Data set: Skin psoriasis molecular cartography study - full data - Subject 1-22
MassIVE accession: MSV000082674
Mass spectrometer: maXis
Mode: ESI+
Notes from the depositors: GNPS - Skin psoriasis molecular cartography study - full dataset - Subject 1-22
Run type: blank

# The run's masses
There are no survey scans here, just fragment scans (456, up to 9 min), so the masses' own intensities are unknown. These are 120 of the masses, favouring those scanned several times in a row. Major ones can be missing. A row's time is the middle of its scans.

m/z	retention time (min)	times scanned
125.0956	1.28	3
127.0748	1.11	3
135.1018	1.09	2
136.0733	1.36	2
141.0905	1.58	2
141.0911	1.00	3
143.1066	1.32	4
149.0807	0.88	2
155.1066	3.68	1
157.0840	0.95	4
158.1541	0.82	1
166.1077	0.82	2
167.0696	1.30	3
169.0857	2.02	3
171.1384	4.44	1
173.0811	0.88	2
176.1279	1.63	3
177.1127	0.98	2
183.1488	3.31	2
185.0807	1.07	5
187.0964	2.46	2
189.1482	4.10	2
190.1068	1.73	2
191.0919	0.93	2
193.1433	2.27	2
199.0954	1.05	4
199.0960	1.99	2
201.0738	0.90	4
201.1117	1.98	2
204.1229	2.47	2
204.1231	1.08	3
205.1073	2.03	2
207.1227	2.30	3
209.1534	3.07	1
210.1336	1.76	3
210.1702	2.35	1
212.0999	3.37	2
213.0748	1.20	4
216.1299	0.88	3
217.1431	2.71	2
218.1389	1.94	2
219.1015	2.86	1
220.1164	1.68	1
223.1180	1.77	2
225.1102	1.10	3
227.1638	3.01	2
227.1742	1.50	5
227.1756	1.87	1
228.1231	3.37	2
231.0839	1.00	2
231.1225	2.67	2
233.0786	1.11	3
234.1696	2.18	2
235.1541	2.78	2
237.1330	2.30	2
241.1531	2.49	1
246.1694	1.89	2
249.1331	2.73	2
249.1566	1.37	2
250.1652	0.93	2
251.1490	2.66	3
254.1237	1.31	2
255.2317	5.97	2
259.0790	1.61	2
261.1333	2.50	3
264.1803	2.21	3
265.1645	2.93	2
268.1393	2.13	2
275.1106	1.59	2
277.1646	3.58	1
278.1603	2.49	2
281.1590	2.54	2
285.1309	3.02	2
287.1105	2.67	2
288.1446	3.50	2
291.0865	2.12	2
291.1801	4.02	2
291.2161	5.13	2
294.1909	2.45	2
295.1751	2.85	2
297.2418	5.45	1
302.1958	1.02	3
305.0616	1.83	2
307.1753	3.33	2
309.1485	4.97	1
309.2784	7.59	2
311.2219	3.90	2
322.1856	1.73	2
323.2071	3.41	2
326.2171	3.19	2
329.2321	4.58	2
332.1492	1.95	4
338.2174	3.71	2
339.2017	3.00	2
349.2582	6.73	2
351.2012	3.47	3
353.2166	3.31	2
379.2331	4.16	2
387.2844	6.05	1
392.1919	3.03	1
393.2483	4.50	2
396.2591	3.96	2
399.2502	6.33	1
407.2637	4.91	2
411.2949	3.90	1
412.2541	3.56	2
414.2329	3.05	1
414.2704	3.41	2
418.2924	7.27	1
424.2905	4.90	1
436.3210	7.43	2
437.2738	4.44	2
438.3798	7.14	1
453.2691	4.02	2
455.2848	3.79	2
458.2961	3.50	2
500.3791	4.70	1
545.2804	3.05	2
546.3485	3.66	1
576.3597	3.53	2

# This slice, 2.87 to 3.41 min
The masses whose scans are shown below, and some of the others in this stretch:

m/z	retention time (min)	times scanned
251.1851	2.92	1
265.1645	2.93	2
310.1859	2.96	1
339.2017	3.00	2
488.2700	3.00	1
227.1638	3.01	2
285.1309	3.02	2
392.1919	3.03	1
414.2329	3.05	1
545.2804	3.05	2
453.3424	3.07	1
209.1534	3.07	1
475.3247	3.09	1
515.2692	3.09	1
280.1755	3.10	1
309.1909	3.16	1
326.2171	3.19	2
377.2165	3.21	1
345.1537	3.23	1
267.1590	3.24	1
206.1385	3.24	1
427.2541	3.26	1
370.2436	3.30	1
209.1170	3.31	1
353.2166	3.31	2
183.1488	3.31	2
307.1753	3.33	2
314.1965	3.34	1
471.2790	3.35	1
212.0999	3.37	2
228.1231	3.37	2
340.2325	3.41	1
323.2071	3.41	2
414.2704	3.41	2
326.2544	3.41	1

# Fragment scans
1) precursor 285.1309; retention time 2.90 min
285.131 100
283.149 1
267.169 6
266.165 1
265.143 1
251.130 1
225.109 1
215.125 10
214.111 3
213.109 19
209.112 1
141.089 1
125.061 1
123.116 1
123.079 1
Ion C12H22NaO6+, likely [M+Na]+ of C12H22O6; structure open. Likely class: Carboxylic acids and derivatives.
Annotated peaks: 213.109: C9H18NaO4+ loss of C3H4O2; 215.125: C9H20NaO4+ loss of C3H2O2; 285.131: C12H22NaO6+ precursor

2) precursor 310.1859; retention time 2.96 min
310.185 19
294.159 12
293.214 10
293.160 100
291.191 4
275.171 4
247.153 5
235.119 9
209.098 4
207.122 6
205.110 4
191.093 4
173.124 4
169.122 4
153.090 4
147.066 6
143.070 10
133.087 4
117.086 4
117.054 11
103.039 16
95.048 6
Mass differences fit NH3 to 293.160. Ranked ion formulas (unconfirmed): C13H28NO7+, score 0.76. The first would be C13H24O7 as [M+NH4]+. If C13H28NO7+: fragment formulas: 293.160 C13H25O7+, 247.153 C12H23O5+, 207.122 C9H19O5+, 153.090 C9H13O2+, 147.066 C6H11O4+, 143.070 C7H11O3+, 117.054 C5H9O3+, 103.039 C4H7O3+.

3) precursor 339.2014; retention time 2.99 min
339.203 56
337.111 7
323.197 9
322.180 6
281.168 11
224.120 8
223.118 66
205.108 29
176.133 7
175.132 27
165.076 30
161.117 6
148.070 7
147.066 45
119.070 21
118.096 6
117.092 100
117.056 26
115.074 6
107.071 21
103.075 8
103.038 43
Ion C15H31O8+, likely [M+H]+ of C15H30O8; structure open.
Annotated peaks: 103.038: C4H7O3+; 103.075: C5H11O2+; 107.071: C4H11O3+; 115.074: C6H11O2+; 117.056: C5H9O3+; 117.092: C6H13O2+; 119.070: C5H11O3+; 147.066: C6H11O4+ loss of C9H20O4; 161.117: C8H17O3+ loss of C7H14O5; 165.076: C6H13O5+ loss of C9H18O3; 175.132: C9H19O3+ loss of C6H12O5; 205.108: C9H17O5+ loss of C6H14O3; 223.118: C9H19O6+ loss of C6H12O2; 339.203: C15H31O8+ precursor

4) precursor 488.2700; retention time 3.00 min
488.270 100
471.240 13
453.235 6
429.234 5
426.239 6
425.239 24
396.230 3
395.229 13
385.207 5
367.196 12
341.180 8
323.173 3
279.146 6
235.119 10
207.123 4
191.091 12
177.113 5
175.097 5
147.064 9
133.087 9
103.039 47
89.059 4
Ion C20H42NO12+, likely [M+NH4]+ of C20H38O12; structure open. Likely class: Carboxylic acids and derivatives.
Annotated peaks: 89.059: C4H9O2+; 103.039: C4H7O3+; 133.087: C6H13O3+; 147.064: C6H11O4+; 175.097: C8H15O4+; 177.113: C8H17O4+; 191.091: C8H15O5+; 207.123: C9H19O5+; 235.119: C10H19O6+; 341.180: C14H29O9+ loss of C6H13NO3; 367.196: C16H31O9+ loss of C4H11NO3; 385.207: C16H33O10+ loss of C4H9NO2; 395.229: C18H35O9+ loss of C2H7NO3; 425.239: C19H37O10+ loss of CH5NO2; 429.234: C18H37O11+ loss of C2H5NO; 453.235: C20H37O11+ loss of H2O + NH3; 471.240: C20H39O12+ loss of NH3; 488.270: C20H42NO12+ precursor

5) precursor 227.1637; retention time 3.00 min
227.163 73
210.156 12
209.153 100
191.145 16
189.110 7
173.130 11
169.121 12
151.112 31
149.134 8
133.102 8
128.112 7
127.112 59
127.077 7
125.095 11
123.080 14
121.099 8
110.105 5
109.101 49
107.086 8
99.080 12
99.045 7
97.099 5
Ion C13H23O3+, likely [M+H]+ of C13H22O3; structure open.
Annotated peaks: 99.045: C5H7O2+ loss of C8H16O; 99.080: C6H11O+ loss of C7H12O2; 107.086: C8H11+ loss of C5H12O3; 109.101: C8H13+ loss of C5H10O3; 123.080: C8H11O+ loss of C5H12O2; 127.112: C8H15O+ loss of C5H8O2; 151.112: C10H15O+ loss of C3H8O2; 169.121: C10H17O2+ loss of C3H6O; 209.153: C13H21O2+ loss of H2O; 227.163: C13H23O3+ precursor
Possible structures for C13H22O3 [M+H]+ (probability): 6,6-dimethyl-2,5,10-undecanetrione, CC(=O)CCCC(C)(C)C(=O)CCC(C)=O 0.19; not listed 0.81

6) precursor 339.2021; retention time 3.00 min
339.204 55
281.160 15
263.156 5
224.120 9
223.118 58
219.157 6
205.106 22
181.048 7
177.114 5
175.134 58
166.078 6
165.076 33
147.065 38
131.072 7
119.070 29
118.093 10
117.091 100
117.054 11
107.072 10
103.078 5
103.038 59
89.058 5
Ion C15H31O8+, likely [M+H]+ of C15H30O8; structure open.
Annotated peaks: 103.038: C4H7O3+; 117.054: C5H9O3+; 117.091: C6H13O2+; 119.070: C5H11O3+; 147.065: C6H11O4+ loss of C9H20O4; 165.076: C6H13O5+ loss of C9H18O3; 175.134: C9H19O3+ loss of C6H12O5; 181.048: C9H9O4+; 205.106: C9H17O5+ loss of C6H14O3; 223.118: C9H19O6+ loss of C6H12O2; 281.160: C12H25O7+ loss of C3H6O; 339.204: C15H31O8+ precursor

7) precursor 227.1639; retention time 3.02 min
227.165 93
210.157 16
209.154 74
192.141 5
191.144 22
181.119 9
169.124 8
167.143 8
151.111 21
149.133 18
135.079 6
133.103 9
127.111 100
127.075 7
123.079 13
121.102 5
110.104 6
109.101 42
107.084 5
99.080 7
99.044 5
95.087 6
Composition C13H23O3+; not identified further.
Annotated peaks: 99.044: C5H7O2+ loss of C8H16O; 99.080: C6H11O+ loss of C7H12O2; 109.101: C8H13+ loss of C5H10O3; 121.102: C9H13+ loss of C4H10O3; 123.079: C8H11O+ loss of C5H12O2; 127.075: C7H11O2+ loss of C6H12O; 127.111: C8H15O+ loss of C5H8O2; 149.133: C11H17+ loss of C2H6O3; 151.111: C10H15O+ loss of C3H8O2; 167.143: C11H19O+ loss of C2H4O2; 191.144: C13H19O+ loss of 2 H2O; 209.154: C13H21O2+ loss of H2O; 227.165: C13H23O3+ precursor

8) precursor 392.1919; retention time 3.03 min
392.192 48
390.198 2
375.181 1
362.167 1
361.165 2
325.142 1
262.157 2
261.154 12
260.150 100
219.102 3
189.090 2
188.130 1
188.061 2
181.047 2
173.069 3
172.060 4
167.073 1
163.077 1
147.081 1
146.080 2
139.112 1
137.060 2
Ion C18H26N5O5+, likely [M+H]+ of C18H25N5O5; structure open. Likely class: Purine nucleosides.
Annotated peaks: 260.150: C13H18N5O+ loss of C5H8O4; 392.192: C18H26N5O5+ precursor
Possible structures for C18H25N5O5 [M+H]+ (probability): CCCCCC(O)c1cnc2c3ncn(C4OC(CO)C(O)C4O)c3ncn12 (in silico) 0.19; CCCCCC(O)C#Cc1nc(N)c2ncn(C3OC(CO)C(O)C3O)c2n1 0.12; not listed 0.69

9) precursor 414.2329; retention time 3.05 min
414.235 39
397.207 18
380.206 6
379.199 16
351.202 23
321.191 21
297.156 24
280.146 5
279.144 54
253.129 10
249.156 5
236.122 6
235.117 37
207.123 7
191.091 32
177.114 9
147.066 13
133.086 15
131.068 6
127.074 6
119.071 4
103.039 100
Composition C17H36NO10+; not identified further. Likely class: Carboxylic acids and derivatives.
Annotated peaks: 103.039: C4H7O3+; 119.071: C5H11O3+; 133.086: C6H13O3+; 147.066: C6H11O4+; 191.091: C8H15O5+; 207.123: C9H19O5+; 235.117: C10H19O6+ loss of C7H17NO4; 253.129: C10H21O7+ loss of C7H15NO3; 279.144: C12H23O7+ loss of C5H13NO3; 321.191: C15H29O7+ loss of C2H7NO3; 351.202: C16H31O8+ loss of CH5NO2; 379.199: C17H31O9+ loss of H2O + NH3; 397.207: C17H33O10+ loss of NH3; 414.235: C17H36NO10+ precursor

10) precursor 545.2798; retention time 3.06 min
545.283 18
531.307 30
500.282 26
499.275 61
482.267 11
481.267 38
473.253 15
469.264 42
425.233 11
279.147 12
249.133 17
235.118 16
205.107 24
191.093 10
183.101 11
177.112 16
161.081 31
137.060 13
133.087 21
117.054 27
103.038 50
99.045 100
Mass differences fit CH2O2 to 499.275. By mass alone: 117.054 C5H9O3+, 103.038 C4H7O3+, 99.045 C5H7O2+.

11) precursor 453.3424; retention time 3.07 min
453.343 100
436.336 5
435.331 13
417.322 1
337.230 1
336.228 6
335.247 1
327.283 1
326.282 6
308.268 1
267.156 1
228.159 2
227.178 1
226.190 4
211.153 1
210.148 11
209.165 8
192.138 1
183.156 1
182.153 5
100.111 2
Composition C24H45N4O4+; not identified further. Likely class: Lactams.
Annotated peaks: 100.111: C6H14N+; 182.153: C11H20NO+; 209.165: C12H21N2O+; 210.148: C12H20NO2+; 226.190: C12H24N3O+; 227.178: C17H23+; 228.159: C12H22NO3+; 308.268: C18H34N3O+ loss of C6H11NO3; 335.247: C23H31N2+; 336.228: C18H30N3O3+ loss of C6H15NO; 417.322: C24H41N4O2+ loss of 2 H2O; 435.331: C24H43N4O3+ loss of H2O; 453.343: C24H45N4O4+ precursor

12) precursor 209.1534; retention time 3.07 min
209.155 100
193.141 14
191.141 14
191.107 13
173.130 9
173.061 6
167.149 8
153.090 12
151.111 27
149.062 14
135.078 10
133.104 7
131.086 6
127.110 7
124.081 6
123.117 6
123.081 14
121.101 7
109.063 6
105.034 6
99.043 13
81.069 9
Elutes with scan 5, and the two masses fit one molecule, C13H22O3, as [M+H]+ there and [M+H-H2O]+ here. The ion is then C13H21O2+.
Annotated peaks: 81.069: C6H9+ loss of C7H12O2; 99.043: C5H7O2+ loss of C8H14; 105.034: C7H5O+; 109.063: C7H9O+ loss of C6H12O; 121.101: C9H13+ loss of C4H8O2; 123.081: C8H11O+ loss of C5H10O; 123.117: C9H15+ loss of C4H6O2; 131.086: C10H11+; 151.111: C10H15O+ loss of C3H6O; 153.090: C9H13O2+ loss of C4H8; 191.141: C13H19O+ loss of H2O; 209.155: C13H21O2+ precursor
Possible structures for C13H20O2 [M+H]+ (probability): CC(=O)C=CC12OC1(C)CCCC2(C)C 0.46; not listed 0.54

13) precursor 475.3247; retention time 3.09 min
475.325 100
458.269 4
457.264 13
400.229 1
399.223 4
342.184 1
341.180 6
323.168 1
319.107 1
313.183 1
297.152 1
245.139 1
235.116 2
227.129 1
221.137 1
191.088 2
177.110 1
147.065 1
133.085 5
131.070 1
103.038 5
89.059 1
Composition C24H44N4NaO4+; not identified further. Another ion of the same compound would help confirm this.

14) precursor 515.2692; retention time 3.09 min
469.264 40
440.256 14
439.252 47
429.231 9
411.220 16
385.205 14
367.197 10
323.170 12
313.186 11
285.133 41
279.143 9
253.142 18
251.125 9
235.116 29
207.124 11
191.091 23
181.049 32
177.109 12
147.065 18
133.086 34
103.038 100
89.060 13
Ion C22H43O13+, likely [M+H]+ of C22H42O13; structure open. Likely class: Carboxylic acids and derivatives.
Annotated peaks: 89.060: C4H9O2+; 103.038: C4H7O3+; 133.086: C6H13O3+; 147.065: C6H11O4+; 181.049: C9H9O4+; 191.091: C8H15O5+; 235.116: C10H19O6+; 253.142: C14H21O4+; 279.143: C12H23O7+; 313.186: C13H29O8+; 323.170: C14H27O8+ loss of C8H16O5; 367.197: C16H31O9+ loss of C6H12O4; 385.205: C16H33O10+ loss of C6H10O3; 411.220: C18H35O10+ loss of C4H8O3; 429.231: C18H37O11+ loss of C4H6O2; 439.252: C20H39O10+ loss of C2H4O3; 469.264: C21H41O11+ loss of CH2O2

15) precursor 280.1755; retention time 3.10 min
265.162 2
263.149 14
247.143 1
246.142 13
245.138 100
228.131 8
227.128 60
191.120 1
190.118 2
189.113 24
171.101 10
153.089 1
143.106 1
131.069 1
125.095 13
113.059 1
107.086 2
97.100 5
Elutes with scan 1, and the two masses fit one molecule, C12H22O6, as [M+Na]+ there and [M+NH4]+ here. Tentative: MG 9:1;O2 (C12H22O6, [M+NH4]+). (monoacylglycerol).
Annotated peaks: 107.086: C8H11+; 125.095: C8H13O+; 171.101: C9H15O3+; 227.128: C12H19O4+ loss of 2 H2O + NH3; 245.138: C12H21O5+ loss of H2O + NH3

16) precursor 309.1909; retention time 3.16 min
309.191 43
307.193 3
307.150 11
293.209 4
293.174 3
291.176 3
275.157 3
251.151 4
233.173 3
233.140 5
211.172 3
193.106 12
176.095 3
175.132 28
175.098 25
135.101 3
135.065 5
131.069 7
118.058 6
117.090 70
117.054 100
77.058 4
Ion C14H29O7+, likely [M+H]+ of C14H28O7; structure open.
Annotated peaks: 117.054: C5H9O3+ loss of C9H20O4; 117.090: C6H13O2+ loss of C8H16O5; 131.069: C6H11O3+ loss of C8H18O4; 135.065: C5H11O4+ loss of C9H18O3; 175.098: C8H15O4+ loss of C6H14O3; 175.132: C9H19O3+ loss of C5H10O4; 193.106: C8H17O5+ loss of C6H12O2; 233.140: C11H21O5+ loss of C3H8O2; 309.191: C14H29O7+ precursor

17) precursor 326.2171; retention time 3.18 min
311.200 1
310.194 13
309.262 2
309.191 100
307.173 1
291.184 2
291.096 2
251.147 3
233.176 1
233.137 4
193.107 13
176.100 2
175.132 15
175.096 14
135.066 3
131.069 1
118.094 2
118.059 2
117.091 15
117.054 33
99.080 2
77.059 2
Appears at about the same time as scan 16, and the two masses fit one molecule, C14H28O7, as [M+H]+ there and [M+NH4]+ here. The ion is then C14H32NO7+.
Annotated peaks: 117.054: C5H9O3+; 117.091: C6H13O2+; 175.096: C8H15O4+; 175.132: C9H19O3+ loss of C5H13NO4; 193.107: C8H17O5+ loss of C6H15NO2; 309.191: C14H29O7+ loss of NH3

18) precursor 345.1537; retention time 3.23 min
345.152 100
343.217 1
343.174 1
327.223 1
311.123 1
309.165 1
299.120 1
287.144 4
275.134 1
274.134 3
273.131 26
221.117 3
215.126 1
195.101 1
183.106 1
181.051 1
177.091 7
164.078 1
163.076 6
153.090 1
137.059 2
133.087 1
Ion C14H26NaO8+, likely [M+Na]+ of C14H26O8; structure open.
Annotated peaks: 133.087: C6H13O3+; 137.059: C8H9O2+; 163.076: C10H11O2+; 177.091: C11H13O2+; 195.101: C11H15O3+; 221.117: C13H17O3+; 287.144: C12H24NaO6+ loss of C2H2O2; 345.152: C14H26NaO8+ precursor

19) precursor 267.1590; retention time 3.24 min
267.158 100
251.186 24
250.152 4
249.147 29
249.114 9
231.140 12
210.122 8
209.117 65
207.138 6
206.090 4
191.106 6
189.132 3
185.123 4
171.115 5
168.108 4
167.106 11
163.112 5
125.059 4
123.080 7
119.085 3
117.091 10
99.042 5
Ion C15H23O4+, likely [M+H]+ of C15H22O4; structure open.
Annotated peaks: 117.091: C6H13O2+ loss of C9H10O2; 119.085: C9H11+ loss of C6H12O4; 123.080: C8H11O+ loss of C7H12O3; 125.059: C7H9O2+ loss of C8H14O2; 163.112: C11H15O+ loss of C4H8O3; 167.106: C10H15O2+ loss of C5H8O2; 191.106: C12H15O2+ loss of C3H8O2; 207.138: C13H19O2+ loss of C2H4O2; 209.117: C12H17O3+ loss of C3H6O; 249.147: C15H21O3+ loss of H2O; 267.158: C15H23O4+ precursor
Possible structures for C15H22O4 [M+H]+ (probability): CC1=COC2OC3(C)CCC4C(C)CCC1C24OO3 0.20; not listed 0.80

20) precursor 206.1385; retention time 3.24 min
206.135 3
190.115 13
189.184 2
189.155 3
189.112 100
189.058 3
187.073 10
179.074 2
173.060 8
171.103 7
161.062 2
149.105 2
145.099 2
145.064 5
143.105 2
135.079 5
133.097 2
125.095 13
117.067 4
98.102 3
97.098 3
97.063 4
[M+NH4]+ of C9H16O4, probably Azelaic acid, O=C(O)CCCCCCCC(=O)O. Likely class: Fatty Acyls.
Annotated peaks: 97.063: C6H9O+; 125.095: C8H13O+; 135.079: C9H11O+; 171.103: C9H15O3+ loss of H2O + NH3; 189.112: C9H17O4+ loss of NH3
Possible structures for C9H16O4 [M+NH4]+ (probability): Azelaic acid, O=C(O)CCCCCCCC(=O)O 0.82; not listed 0.18

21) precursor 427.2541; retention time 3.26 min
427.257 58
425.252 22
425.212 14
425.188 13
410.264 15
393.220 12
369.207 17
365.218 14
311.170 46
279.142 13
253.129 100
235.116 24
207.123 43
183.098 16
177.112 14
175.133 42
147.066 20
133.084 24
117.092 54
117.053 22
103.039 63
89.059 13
Ion C19H39O10+, likely [M+H]+ of C19H38O10; structure open.
Annotated peaks: 89.059: C4H9O2+; 103.039: C4H7O3+; 117.053: C5H9O3+; 117.092: C6H13O2+; 147.066: C6H11O4+; 175.133: C9H19O3+; 177.112: C8H17O4+; 207.123: C9H19O5+; 235.116: C10H19O6+ loss of C9H20O4; 253.129: C10H21O7+ loss of C9H18O3; 279.142: C12H23O7+ loss of C7H16O3; 311.170: C13H27O8+ loss of C6H12O2; 365.218: C17H33O8+ loss of C2H6O2; 427.257: C19H39O10+ precursor

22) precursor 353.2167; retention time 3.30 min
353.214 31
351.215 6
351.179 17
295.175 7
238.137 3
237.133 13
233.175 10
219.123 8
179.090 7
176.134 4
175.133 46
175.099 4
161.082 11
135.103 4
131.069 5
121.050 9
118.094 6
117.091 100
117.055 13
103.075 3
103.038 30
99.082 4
Ion C16H33O8+, likely [M+H]+ of C16H32O8; structure open.
Annotated peaks: 103.038: C4H7O3+; 117.055: C5H9O3+; 117.091: C6H13O2+; 121.050: C4H9O4+; 131.069: C6H11O3+; 175.133: C9H19O3+ loss of C7H14O5; 179.090: C7H15O5+ loss of C9H18O3; 219.123: C10H19O5+ loss of C6H14O3; 233.175: C12H25O4+ loss of C4H8O4; 237.133: C10H21O6+ loss of C6H12O2; 295.175: C13H27O7+ loss of C3H6O; 353.214: C16H33O8+ precursor

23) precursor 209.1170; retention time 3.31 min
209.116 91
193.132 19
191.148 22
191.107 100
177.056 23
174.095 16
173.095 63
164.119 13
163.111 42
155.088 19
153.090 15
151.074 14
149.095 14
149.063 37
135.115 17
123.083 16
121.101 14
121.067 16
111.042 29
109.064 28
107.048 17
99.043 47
Composition C12H17O3+; not identified further.
Annotated peaks: 99.043: C5H7O2+ loss of C7H10O; 109.064: C7H9O+ loss of C5H8O2; 121.101: C9H13+ loss of C3H4O3; 149.095: C10H13O+ loss of C2H4O2; 153.090: C9H13O2+ loss of C3H4O; 163.111: C11H15O+ loss of CH2O2; 164.119: C11H16O+•; 173.095: C12H13O+ loss of 2 H2O; 191.107: C12H15O2+ loss of H2O; 209.116: C12H17O3+ precursor

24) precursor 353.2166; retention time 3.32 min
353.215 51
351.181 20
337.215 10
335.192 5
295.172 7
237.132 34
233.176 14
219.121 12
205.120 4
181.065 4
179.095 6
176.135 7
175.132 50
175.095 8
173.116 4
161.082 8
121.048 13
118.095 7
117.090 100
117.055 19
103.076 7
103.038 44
Ion C16H33O8+, likely [M+H]+ of C16H32O8; structure open.
Annotated peaks: 103.038: C4H7O3+; 103.076: C5H11O2+; 117.055: C5H9O3+; 117.090: C6H13O2+; 121.048: C4H9O4+; 161.082: C7H13O4+ loss of C9H20O4; 173.116: C9H17O3+ loss of C7H16O5; 175.095: C8H15O4+ loss of C8H18O4; 175.132: C9H19O3+ loss of C7H14O5; 219.121: C10H19O5+ loss of C6H14O3; 233.176: C12H25O4+ loss of C4H8O4; 237.132: C10H21O6+ loss of C6H12O2; 353.215: C16H33O8+ precursor

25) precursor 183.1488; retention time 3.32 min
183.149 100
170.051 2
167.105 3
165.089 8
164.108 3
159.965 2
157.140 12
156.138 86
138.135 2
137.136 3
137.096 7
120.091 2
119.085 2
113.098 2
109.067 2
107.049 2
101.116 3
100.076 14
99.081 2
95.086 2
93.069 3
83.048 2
Composition C10H19N2O+; not identified further.
Annotated peaks: 100.076: C5H10NO+ loss of C5H9N; 137.096: C9H13O+ loss of CH6N2; 156.138: C9H18NO+ loss of HCN; 183.149: C10H19N2O+ precursor

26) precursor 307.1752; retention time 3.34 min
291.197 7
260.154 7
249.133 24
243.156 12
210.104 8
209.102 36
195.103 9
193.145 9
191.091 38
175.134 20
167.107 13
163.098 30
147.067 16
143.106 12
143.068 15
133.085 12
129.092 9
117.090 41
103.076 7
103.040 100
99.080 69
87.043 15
Ion C14H27O7+, likely [M+H]+ of C14H26O7; structure open.
Annotated peaks: 87.043: C4H7O2+; 99.080: C6H11O+; 103.040: C4H7O3+; 103.076: C5H11O2+; 117.090: C6H13O2+ loss of C8H14O5; 133.085: C6H13O3+ loss of C8H14O4; 143.106: C8H15O2+ loss of C6H12O5; 167.107: C10H15O2+; 175.134: C9H19O3+ loss of C5H8O4; 191.091: C8H15O5+ loss of C6H12O2; 195.103: C11H15O3+; 209.102: C8H17O6+ loss of C6H10O; 249.133: C11H21O6+ loss of C3H6O

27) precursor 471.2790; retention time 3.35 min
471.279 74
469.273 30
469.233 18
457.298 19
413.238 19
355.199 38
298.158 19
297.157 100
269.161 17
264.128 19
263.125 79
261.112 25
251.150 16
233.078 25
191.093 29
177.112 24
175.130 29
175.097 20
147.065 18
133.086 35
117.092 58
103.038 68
Ion formula probably C21H43O11+.

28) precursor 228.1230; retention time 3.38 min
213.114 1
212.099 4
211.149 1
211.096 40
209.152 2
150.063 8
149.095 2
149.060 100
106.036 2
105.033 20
[M+NH4]+ of C11H14O4, probably 2-(2-Hydroxyethoxy)ethyl benzoate, O=C(OCCOCCO)c1ccccc1. Likely class: Benzene and substituted derivatives.
Annotated peaks: 105.033: C7H5O+ benzoyl; 149.060: C9H9O2+ (*CCOC(=O)c1ccccc1); 211.096: C11H15O4+ loss of NH3
Possible structures for C11H14O4 [M+NH4]+ (probability): 2-(2-Hydroxyethoxy)ethyl benzoate, O=C(OCCOCCO)c1ccccc1 0.81; not listed 0.19

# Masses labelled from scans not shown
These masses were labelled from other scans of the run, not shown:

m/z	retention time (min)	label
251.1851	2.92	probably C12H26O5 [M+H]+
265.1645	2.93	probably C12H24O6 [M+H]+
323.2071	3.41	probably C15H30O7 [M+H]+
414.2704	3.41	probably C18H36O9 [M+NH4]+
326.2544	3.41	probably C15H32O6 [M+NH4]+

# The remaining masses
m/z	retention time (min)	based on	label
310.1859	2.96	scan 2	not assigned
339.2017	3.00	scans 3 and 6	probably C15H30O8 [M+H]+
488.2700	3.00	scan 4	probably C20H38O12 [M+NH4]+
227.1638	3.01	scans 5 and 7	probably C13H22O3 [M+H]+
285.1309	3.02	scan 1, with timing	probably [M+Na]+ of the molecule that gives 280.1755 (tentatively MG 9:1;O2 or an isomer)
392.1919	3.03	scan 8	probably C18H25N5O5 [M+H]+
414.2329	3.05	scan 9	C17H36NO10+
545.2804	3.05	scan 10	not assigned
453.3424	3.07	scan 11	C24H45N4O4+
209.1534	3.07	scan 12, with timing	probably [M+H-H2O]+ of the molecule that gives 227.1638 (C13H22O3)
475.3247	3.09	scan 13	probably C24H44N4NaO4+
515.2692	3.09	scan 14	probably C22H42O13 [M+H]+
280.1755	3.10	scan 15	tentatively MG 9:1;O2 or an isomer, C12H22O6 [M+NH4]+
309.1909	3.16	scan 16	probably C14H28O7 [M+H]+
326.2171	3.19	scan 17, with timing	probably [M+NH4]+ of the molecule that gives 309.1909 (C14H28O7)
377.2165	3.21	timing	probably [2M+H]+ of the molecule that gives 206.1385 (likely Azelaic acid)
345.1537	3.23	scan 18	probably C14H26O8 [M+Na]+
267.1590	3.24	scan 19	probably C15H22O4 [M+H]+
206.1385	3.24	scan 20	likely Azelaic acid, C9H16O4 [M+NH4]+
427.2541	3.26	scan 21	probably C19H38O10 [M+H]+
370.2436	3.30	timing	probably [M+NH4]+ of the molecule that gives 353.2166 (C16H32O8)
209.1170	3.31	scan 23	C12H17O3+
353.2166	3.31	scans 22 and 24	probably C16H32O8 [M+H]+
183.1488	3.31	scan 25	C10H19N2O+
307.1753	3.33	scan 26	probably C14H26O7 [M+H]+
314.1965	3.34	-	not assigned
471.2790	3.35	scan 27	tentatively C21H43O11+
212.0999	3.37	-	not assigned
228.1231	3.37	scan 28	likely 2-(2-Hydroxyethoxy)ethyl benzoate, C11H14O4 [M+NH4]+, usually a lab contaminant
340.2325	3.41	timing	probably [M+NH4]+ of the molecule that gives 323.2071 (C15H30O7)

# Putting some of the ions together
- At 3.01 min, 2 masses probably come from one molecule, C13H22O3: 227.1638 [M+H]+ and 209.1534 [M+H-H2O]+.
- At 3.10 min, 2 masses probably come from one molecule, tentatively MG 9:1;O2 or an isomer (C12H22O6): 280.1755 [M+NH4]+ and 285.1309 [M+Na]+.
- At 3.16 min, 2 masses probably come from one molecule, C14H28O7: 309.1909 [M+H]+ and 326.2171 [M+NH4]+.
- At 3.24 min, 2 masses probably come from one molecule, likely Azelaic acid (C9H16O4): 206.1385 [M+NH4]+ and 377.2165 [2M+H]+.
- At 3.31 min, 2 masses probably come from one molecule, C16H32O8: 353.2166 [M+H]+ and 370.2436 [M+NH4]+.
- At 3.41 min, 2 masses probably come from one molecule, C15H30O7: 323.2071 [M+H]+ and 340.2325 [M+NH4]+.